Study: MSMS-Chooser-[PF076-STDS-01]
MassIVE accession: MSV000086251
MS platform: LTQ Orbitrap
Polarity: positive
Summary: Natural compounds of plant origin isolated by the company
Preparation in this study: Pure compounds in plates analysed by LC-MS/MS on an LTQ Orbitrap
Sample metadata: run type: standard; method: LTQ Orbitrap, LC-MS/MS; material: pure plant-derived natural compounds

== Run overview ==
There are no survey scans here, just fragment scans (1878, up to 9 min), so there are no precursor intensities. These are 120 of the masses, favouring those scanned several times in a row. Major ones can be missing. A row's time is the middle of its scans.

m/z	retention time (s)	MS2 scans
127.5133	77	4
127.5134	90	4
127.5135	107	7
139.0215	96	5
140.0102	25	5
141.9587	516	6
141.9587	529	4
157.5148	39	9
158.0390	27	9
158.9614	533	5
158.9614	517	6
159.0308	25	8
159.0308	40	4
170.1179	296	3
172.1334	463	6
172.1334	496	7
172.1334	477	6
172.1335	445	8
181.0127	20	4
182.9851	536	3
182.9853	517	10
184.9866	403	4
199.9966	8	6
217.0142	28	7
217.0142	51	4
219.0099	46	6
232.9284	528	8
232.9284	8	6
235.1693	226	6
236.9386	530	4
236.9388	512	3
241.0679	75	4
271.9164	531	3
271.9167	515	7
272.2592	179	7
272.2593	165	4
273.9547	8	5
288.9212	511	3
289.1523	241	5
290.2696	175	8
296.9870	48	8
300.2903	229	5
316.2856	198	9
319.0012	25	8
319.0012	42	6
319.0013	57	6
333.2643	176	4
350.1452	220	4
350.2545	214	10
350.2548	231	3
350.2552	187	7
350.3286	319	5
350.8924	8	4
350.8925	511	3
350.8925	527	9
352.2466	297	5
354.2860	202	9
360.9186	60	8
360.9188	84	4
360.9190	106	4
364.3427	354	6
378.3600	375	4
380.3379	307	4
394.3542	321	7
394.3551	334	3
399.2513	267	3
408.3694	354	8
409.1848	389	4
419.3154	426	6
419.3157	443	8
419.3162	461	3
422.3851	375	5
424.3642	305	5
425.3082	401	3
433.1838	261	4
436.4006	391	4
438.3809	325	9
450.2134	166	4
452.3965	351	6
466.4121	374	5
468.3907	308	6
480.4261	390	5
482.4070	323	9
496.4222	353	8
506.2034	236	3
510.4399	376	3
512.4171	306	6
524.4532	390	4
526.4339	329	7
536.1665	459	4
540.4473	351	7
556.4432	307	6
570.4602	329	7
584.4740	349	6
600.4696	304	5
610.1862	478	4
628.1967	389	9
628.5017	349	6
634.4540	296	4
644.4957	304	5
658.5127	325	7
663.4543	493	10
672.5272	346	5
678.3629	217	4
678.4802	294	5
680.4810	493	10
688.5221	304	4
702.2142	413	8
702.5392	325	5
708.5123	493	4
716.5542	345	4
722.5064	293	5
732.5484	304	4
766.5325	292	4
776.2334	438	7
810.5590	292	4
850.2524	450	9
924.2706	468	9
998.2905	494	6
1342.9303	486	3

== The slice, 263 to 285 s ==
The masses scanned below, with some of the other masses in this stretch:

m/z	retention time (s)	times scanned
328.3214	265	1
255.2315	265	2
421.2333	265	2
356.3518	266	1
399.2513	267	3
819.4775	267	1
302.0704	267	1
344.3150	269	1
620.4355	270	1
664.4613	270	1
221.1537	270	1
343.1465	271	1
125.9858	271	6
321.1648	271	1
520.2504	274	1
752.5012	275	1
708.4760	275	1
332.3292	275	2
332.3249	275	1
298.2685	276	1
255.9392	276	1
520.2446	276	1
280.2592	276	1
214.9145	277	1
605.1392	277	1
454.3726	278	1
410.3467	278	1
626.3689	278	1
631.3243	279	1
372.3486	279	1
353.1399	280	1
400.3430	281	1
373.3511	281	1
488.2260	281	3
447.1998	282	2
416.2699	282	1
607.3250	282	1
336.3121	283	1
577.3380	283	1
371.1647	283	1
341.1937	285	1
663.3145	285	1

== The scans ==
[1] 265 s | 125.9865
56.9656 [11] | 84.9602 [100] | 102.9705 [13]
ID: Reads as calcium adduct ion (CaC3H4NO2+).

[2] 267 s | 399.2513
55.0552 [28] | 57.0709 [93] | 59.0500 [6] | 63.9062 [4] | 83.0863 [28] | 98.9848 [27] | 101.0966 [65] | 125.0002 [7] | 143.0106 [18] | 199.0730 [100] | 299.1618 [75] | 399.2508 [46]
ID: Best structure, with high confidence: Tri(butoxyethyl)phosphate, CCCCOCCOP(=O)(OCCOCCCC)OCCOCCCC (C18H39O7P, [M+H]+). Likely class: Organic phosphoric acids and derivatives.
Assigned peaks:
  55.0552 = C4H7+
  57.0709 = C4H9+ (piece *CCCC)
  59.0500 = C3H7O+
  83.0863 = C6H11+
  98.9848 = H4O4P+
  101.0966 = C6H13O+ (piece *CCOCCCC)
  125.0002 = C2H6O4P+
  143.0106 = C2H8O5P+
  199.0730 = C6H16O5P+
  299.1618 = C12H28O6P+ (piece *OP(=O)(OCCOCCCC)OCCOCCCC)
  399.2508 = precursor
Structure candidates for C18H39O7P [M+H]+, most likely first:
  Tri(butoxyethyl)phosphate, CCCCOCCOP(=O)(OCCOCCCC)OCCOCCCC: 0.97
  none of these: 0.03

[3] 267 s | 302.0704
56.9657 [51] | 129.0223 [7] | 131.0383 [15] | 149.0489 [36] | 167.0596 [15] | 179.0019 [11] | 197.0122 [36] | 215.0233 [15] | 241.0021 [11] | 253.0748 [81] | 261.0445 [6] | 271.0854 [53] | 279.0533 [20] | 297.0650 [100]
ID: Reads as calcium adduct ion (CaC14H16NO4+).

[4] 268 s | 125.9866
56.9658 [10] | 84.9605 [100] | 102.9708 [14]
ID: Reads as calcium adduct ion (CaC3H4NO2+).

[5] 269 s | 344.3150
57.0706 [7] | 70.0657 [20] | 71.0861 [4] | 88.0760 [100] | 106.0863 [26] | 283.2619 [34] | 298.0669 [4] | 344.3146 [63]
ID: [M+H]+ of C20H41NO3; a weak lead is N,N-bis(2-hydroxyethyl)hexadecanamide, CCCCCCCCCCCCCCCC(=O)N(CCO)CCO or something close to it.
Assigned peaks:
  57.0706 = C4H9+
  70.0657 = C4H8N+
  71.0861 = C5H11+
  88.0760 = C4H10NO+
  106.0863 = C4H12NO2+
  283.2619 = C18H35O2+ loss of C2H7NO
  344.3146 = precursor

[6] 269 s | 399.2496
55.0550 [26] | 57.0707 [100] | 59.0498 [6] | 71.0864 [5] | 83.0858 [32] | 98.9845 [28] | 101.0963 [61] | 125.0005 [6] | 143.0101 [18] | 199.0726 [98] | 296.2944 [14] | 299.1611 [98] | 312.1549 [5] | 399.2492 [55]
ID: Best structure, with high confidence: Tri(butoxyethyl)phosphate, CCCCOCCOP(=O)(OCCOCCCC)OCCOCCCC (C18H39O7P, [M+H]+).
Assigned peaks:
  55.0550 = C4H7+
  57.0707 = C4H9+ (piece *CCCC)
  59.0498 = C3H7O+
  71.0864 = C5H11+
  83.0858 = C6H11+
  98.9845 = H4O4P+
  101.0963 = C6H13O+ (piece *CCOCCCC)
  125.0005 = C2H6O4P+
  143.0101 = C2H8O5P+
  199.0726 = C6H16O5P+
  299.1611 = C12H28O6P+ (piece *OP(=O)(OCCOCCCC)OCCOCCCC)
  399.2492 = precursor
Structure candidates for C18H39O7P [M+H]+, most likely first:
  Tri(butoxyethyl)phosphate, CCCCOCCOP(=O)(OCCOCCCC)OCCOCCCC: 0.97
  none of these: 0.03

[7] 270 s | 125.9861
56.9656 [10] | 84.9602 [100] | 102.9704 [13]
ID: Reads as calcium adduct ion (CaC3H4NO2+).

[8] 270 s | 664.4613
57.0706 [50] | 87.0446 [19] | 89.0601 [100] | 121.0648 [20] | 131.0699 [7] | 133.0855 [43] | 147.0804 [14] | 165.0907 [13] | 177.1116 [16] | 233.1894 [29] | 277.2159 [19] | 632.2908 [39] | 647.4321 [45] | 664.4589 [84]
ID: Small ions: 89.0601 C4H9O2+, 87.0446 C4H7O2+, 57.0706 C4H9+. Commonly read as 89.0601 (polyethylene glycol unit), though other structures fit. Tentative formulas, best first: C34H66NO11+, score 0.37; C34H67NO9P+, score 0.10. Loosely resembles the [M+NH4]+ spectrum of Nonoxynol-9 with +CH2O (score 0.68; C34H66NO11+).

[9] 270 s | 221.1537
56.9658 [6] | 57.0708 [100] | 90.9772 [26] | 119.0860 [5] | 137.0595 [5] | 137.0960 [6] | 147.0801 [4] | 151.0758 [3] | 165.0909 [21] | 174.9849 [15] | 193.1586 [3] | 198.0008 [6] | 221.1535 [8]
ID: Likely 2,6-Di-tert-butyl-1,4-benzoquinone, CC(C)(C)C1=CC(=O)C=C(C(C)(C)C)C1=O (C14H20O2, [M+H]+).
Assigned peaks:
  57.0708 = C4H9+ (piece *C(C)(C)C)
  119.0860 = C9H11+
  137.0595 = C8H9O2+ loss of C6H12
  137.0960 = C9H13O+ loss of C5H8O
  165.0909 = C10H13O2+ (piece *C1=CC(=O)C=C(C(C)(C)C)C1=O)
  221.1535 = precursor
Structure candidates for C14H20O2 [M+H]+, most likely first:
  2,6-Di-tert-butyl-1,4-benzoquinone, CC(C)(C)C1=CC(=O)C=C(C(C)(C)C)C1=O: 0.78
  CC(C)(C)C1=CC(=O)C(C(C)(C)C)=CC1=O: 0.08
  none of these: 0.14

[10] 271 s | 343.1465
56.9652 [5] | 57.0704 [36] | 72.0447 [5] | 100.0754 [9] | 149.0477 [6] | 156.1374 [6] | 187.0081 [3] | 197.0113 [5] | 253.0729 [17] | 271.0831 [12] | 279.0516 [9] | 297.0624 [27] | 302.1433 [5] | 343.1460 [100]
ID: Small ions: 72.0447 C3H6NO+, 57.0704 C4H9+.

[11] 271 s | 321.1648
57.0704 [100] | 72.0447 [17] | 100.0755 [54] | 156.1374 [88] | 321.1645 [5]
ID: Small ions: 72.0447 C3H6NO+, 57.0704 C4H9+.

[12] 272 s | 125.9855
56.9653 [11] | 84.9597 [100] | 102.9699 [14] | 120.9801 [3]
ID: Reads as calcium adduct ion (CaC3H4NO2+).

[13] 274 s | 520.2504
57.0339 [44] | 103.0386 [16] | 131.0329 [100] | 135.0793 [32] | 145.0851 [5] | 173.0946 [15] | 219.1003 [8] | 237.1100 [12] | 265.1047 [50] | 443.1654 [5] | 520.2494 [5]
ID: Small ions: 103.0386 C4H7O3+, 57.0339 C3H5O+.

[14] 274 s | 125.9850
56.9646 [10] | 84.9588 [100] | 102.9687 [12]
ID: Reads as calcium adduct ion (CaC3H4NO2+).

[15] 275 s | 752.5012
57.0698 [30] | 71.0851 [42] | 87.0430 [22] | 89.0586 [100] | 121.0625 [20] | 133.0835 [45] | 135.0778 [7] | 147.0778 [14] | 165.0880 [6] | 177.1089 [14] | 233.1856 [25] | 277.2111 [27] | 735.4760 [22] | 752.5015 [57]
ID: Neutral losses: NH3 to 735.4760. Small ions: 89.0586 C4H9O2+, 87.0430 C4H7O2+, 71.0851 C5H11+, 57.0698 C4H9+. Commonly read as 89.0586 (polyethylene glycol unit), though other structures fit.

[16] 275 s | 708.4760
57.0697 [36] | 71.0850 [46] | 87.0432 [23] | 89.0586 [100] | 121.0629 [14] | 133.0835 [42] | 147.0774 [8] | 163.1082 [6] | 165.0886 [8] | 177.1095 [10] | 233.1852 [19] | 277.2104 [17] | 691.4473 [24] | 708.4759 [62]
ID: Neutral losses: NH3 to 691.4473. Small ions: 89.0586 C4H9O2+, 87.0432 C4H7O2+, 71.0850 C5H11+, 57.0697 C4H9+. Commonly read as 89.0586 (polyethylene glycol unit), though other structures fit.

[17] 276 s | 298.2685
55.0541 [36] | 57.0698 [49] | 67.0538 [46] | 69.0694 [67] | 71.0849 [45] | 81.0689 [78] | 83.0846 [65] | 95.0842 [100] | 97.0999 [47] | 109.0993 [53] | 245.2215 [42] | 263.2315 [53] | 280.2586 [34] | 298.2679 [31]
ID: Neutral losses: H2O to 280.2586, H2O + NH3 to 263.2315. Small ions: 83.0846 C6H11+, 71.0849 C5H11+, 69.0694 C5H9+, 57.0698 C4H9+, 55.0541 C4H7+.

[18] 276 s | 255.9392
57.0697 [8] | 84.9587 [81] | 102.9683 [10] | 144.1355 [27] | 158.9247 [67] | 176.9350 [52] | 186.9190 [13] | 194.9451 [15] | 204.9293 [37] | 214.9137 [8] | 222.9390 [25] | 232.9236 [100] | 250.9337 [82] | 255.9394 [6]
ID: Reads as inorganic or metal-containing ion.

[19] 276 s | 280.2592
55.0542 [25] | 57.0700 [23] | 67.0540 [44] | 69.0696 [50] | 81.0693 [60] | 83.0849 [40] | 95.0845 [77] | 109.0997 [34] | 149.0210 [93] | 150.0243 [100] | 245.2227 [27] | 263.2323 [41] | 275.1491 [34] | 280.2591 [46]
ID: Neutral losses: NH3 to 263.2323, H2O + NH3 to 245.2227. Small ions: 69.0696 C5H9+, 57.0700 C4H9+, 55.0542 C4H7+.

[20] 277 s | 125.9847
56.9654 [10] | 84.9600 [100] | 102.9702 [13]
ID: Reads as calcium adduct ion (CaC3H4NO2+).

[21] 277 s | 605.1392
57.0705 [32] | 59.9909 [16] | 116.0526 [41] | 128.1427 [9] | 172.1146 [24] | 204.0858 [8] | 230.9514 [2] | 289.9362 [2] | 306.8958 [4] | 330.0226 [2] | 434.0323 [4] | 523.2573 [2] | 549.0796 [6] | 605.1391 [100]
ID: Neutral losses: C4H8 to 549.0796. Small ions: 128.1427 C8H18N+, 57.0705 C4H9+.

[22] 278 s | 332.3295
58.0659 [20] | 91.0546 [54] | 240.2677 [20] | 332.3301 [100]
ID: [M]+ of C23H42N: Benzyl-dimethyl-tetradecylammonium, CCCCCCCCCCCCCC[N+](C)(C)Cc1ccccc1, or an isomer much like it.
Assigned peaks:
  58.0659 = C3H8N+
  91.0546 = C7H7+
  240.2677 = C16H34N+ loss of C7H8
  332.3301 = precursor

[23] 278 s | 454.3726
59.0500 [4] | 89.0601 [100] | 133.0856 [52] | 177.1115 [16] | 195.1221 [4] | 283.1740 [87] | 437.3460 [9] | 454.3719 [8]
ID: [M+NH4]+ of C23H48O7; a weak lead is CCCCCCCCCCCOCCOCCOCCOCCOCCOCCO or something close to it.
Assigned peaks:
  89.0601 = C4H9O2+
  133.0856 = C6H13O3+
  177.1115 = C8H17O4+
  283.1740 = C12H27O7+
  437.3460 = C23H49O7+ loss of NH3
  454.3719 = precursor

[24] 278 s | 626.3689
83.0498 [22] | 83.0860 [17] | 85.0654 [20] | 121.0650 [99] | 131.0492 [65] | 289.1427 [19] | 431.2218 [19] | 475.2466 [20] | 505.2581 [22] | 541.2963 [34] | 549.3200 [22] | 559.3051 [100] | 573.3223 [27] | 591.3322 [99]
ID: Neutral losses: H2O + NH3 to 591.3322. Small ions: 83.0860 C6H11+.

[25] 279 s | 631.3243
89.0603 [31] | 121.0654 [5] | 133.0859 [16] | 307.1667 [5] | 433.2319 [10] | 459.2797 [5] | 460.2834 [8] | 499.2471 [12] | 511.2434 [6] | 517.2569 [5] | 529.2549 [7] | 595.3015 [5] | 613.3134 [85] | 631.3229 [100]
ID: Neutral losses: H2O to 613.3134. Small ions: 89.0603 C4H9O2+. Commonly read as 89.0603 (polyethylene glycol unit), though other structures fit. Tentative formulas, best first: C33H47N2O10+, score 0.25.

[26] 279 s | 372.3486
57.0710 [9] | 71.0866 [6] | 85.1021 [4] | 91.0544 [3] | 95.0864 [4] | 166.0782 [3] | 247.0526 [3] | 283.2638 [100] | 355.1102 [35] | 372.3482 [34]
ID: [M]+ of C22H46NO3; a weak lead is 2-hexadecanoyloxyethyl-(2-hydroxyethyl)-dimethylazanium, CCCCCCCCCCCCCCCC(=O)OCC[N+](C)(C)CCO or something close to it.
Assigned peaks:
  57.0710 = C4H9+
  71.0866 = C5H11+
  283.2638 = C18H35O2+ loss of C4H11NO
  372.3482 = precursor

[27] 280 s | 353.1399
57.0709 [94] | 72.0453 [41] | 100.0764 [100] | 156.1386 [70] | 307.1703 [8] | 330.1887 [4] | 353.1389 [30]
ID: Small ions: 72.0453 C3H6NO+, 57.0709 C4H9+. Tentative formulas, best first: C22H17N4O+, score 0.23; C21H22ClN2O+, score 0.09.

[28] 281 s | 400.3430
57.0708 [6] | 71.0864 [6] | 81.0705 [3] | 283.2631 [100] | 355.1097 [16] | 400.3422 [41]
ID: Tentative formulas, best first: C23H46NO4+, score 0.83. If right, neutral C23H45NO4, [M+H]+. Under C23H46NO4+: fragments: 283.2631 C18H35O2+, 71.0864 C5H11+, 57.0708 C4H9+.

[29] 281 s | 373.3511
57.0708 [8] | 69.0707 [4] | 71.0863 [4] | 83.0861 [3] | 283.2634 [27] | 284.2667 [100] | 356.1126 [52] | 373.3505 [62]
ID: Ion formula probably C22H46NO3+. What was isolated is the M+1 isotope of that ion.

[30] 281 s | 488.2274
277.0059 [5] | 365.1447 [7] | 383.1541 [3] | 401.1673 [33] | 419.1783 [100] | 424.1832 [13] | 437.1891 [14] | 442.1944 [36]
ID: Tentative formulas, best first: C19H39NO11P+, score 0.09.

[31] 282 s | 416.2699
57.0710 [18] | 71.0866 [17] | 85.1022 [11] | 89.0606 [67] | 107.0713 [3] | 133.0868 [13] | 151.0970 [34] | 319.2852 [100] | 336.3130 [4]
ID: [M+NH4]+ of C18H38O7S; a weak lead is 2-[2-(2-dodecoxyethoxy)ethoxy]ethyl hydrogen sulfate, CCCCCCCCCCCCOCCOCCOCCOS(=O)(=O)O or something close to it.
Assigned peaks:
  57.0710 = C4H9+
  71.0866 = C5H11+
  85.1022 = C6H13+
  89.0606 = C4H9O2+
  133.0868 = C6H13O3+
  151.0970 = C6H15O4+
  319.2852 = C18H39O4+ loss of H3NO3S

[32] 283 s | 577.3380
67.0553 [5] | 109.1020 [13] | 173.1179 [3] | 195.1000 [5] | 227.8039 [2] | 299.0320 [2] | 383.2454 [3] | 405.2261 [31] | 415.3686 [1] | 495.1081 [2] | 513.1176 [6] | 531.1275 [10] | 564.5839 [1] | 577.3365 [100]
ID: Ion formula probably C30H50NaO9+.
Assigned peaks:
  67.0553 = C5H7+
  109.1020 = C8H13+
  173.1179 = C9H17O3+
  195.1000 = C9H16NaO3+
  577.3365 = precursor

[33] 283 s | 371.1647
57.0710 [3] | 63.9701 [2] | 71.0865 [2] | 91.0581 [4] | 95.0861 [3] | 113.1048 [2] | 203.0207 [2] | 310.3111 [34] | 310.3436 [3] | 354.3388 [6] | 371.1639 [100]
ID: Small ions: 95.0861 C7H11+, 71.0865 C5H11+, 57.0710 C4H9+.

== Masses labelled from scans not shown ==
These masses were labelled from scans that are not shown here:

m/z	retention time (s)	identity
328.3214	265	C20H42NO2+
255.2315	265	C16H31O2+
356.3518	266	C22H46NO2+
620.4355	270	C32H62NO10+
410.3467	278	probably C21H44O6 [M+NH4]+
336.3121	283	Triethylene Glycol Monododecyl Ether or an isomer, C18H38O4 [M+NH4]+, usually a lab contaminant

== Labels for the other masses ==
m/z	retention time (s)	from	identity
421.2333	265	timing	probably [M+Na]+ of the molecule that gives 399.2513 (Tri(butoxyethyl)phosphate), usually a lab contaminant
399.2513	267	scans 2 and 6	Tri(butoxyethyl)phosphate, C18H39O7P [M+H]+, usually a lab contaminant
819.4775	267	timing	probably [2M+Na]+ of the molecule that gives 399.2513 (Tri(butoxyethyl)phosphate), usually a lab contaminant
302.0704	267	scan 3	probably a calcium adduct ion
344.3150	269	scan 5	tentatively N,N-bis(2-hydroxyethyl)hexadecanamide or an isomer, C20H41NO3 [M+H]+, usually a lab contaminant
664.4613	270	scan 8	unknown
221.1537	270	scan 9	likely 2,6-Di-tert-butyl-1,4-benzoquinone, C14H20O2 [M+H]+, usually a lab contaminant
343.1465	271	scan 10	unknown
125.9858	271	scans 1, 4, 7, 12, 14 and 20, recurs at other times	probably a calcium adduct ion (perhaps background, or a peak's tail)
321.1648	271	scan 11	unknown
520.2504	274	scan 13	unknown
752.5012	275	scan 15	unknown
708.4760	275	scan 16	unknown
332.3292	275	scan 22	Benzyl-dimethyl-tetradecylammonium or an isomer, C23H42N [M]+, usually a lab contaminant
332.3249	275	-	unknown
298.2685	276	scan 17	unknown
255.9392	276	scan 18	probably an inorganic or metal-containing ion
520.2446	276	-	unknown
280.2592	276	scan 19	unknown
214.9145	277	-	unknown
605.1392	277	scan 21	unknown
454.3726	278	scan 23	tentatively CCCCCCCCCCCOCCOCCOCCOCCOCCOCCO or an isomer, C23H48O7 [M+NH4]+, usually a lab contaminant
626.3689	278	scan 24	unknown
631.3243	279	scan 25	unknown
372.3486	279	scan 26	tentatively 2-hexadecanoyloxyethyl-(2-hydroxyethyl)-dimethylazanium or an isomer, C22H46NO3 [M]+
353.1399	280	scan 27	unknown
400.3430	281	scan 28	unknown
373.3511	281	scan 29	perhaps an isotope peak of C22H46NO3+
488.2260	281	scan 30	unknown
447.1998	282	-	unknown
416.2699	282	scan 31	tentatively 2-[2-(2-dodecoxyethoxy)ethoxy]ethyl hydrogen sulfate or an isomer, C18H38O7S [M+NH4]+, usually a lab contaminant
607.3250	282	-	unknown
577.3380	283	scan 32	tentatively C30H50NaO9+
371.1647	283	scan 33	unknown
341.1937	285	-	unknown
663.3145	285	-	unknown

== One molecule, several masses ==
- At 267 s, 3 masses probably come from one molecule, Tri(butoxyethyl)phosphate (C18H39O7P), usually a lab contaminant: 399.2513 [M+H]+, 421.2333 [M+Na]+ and 819.4775 [2M+Na]+.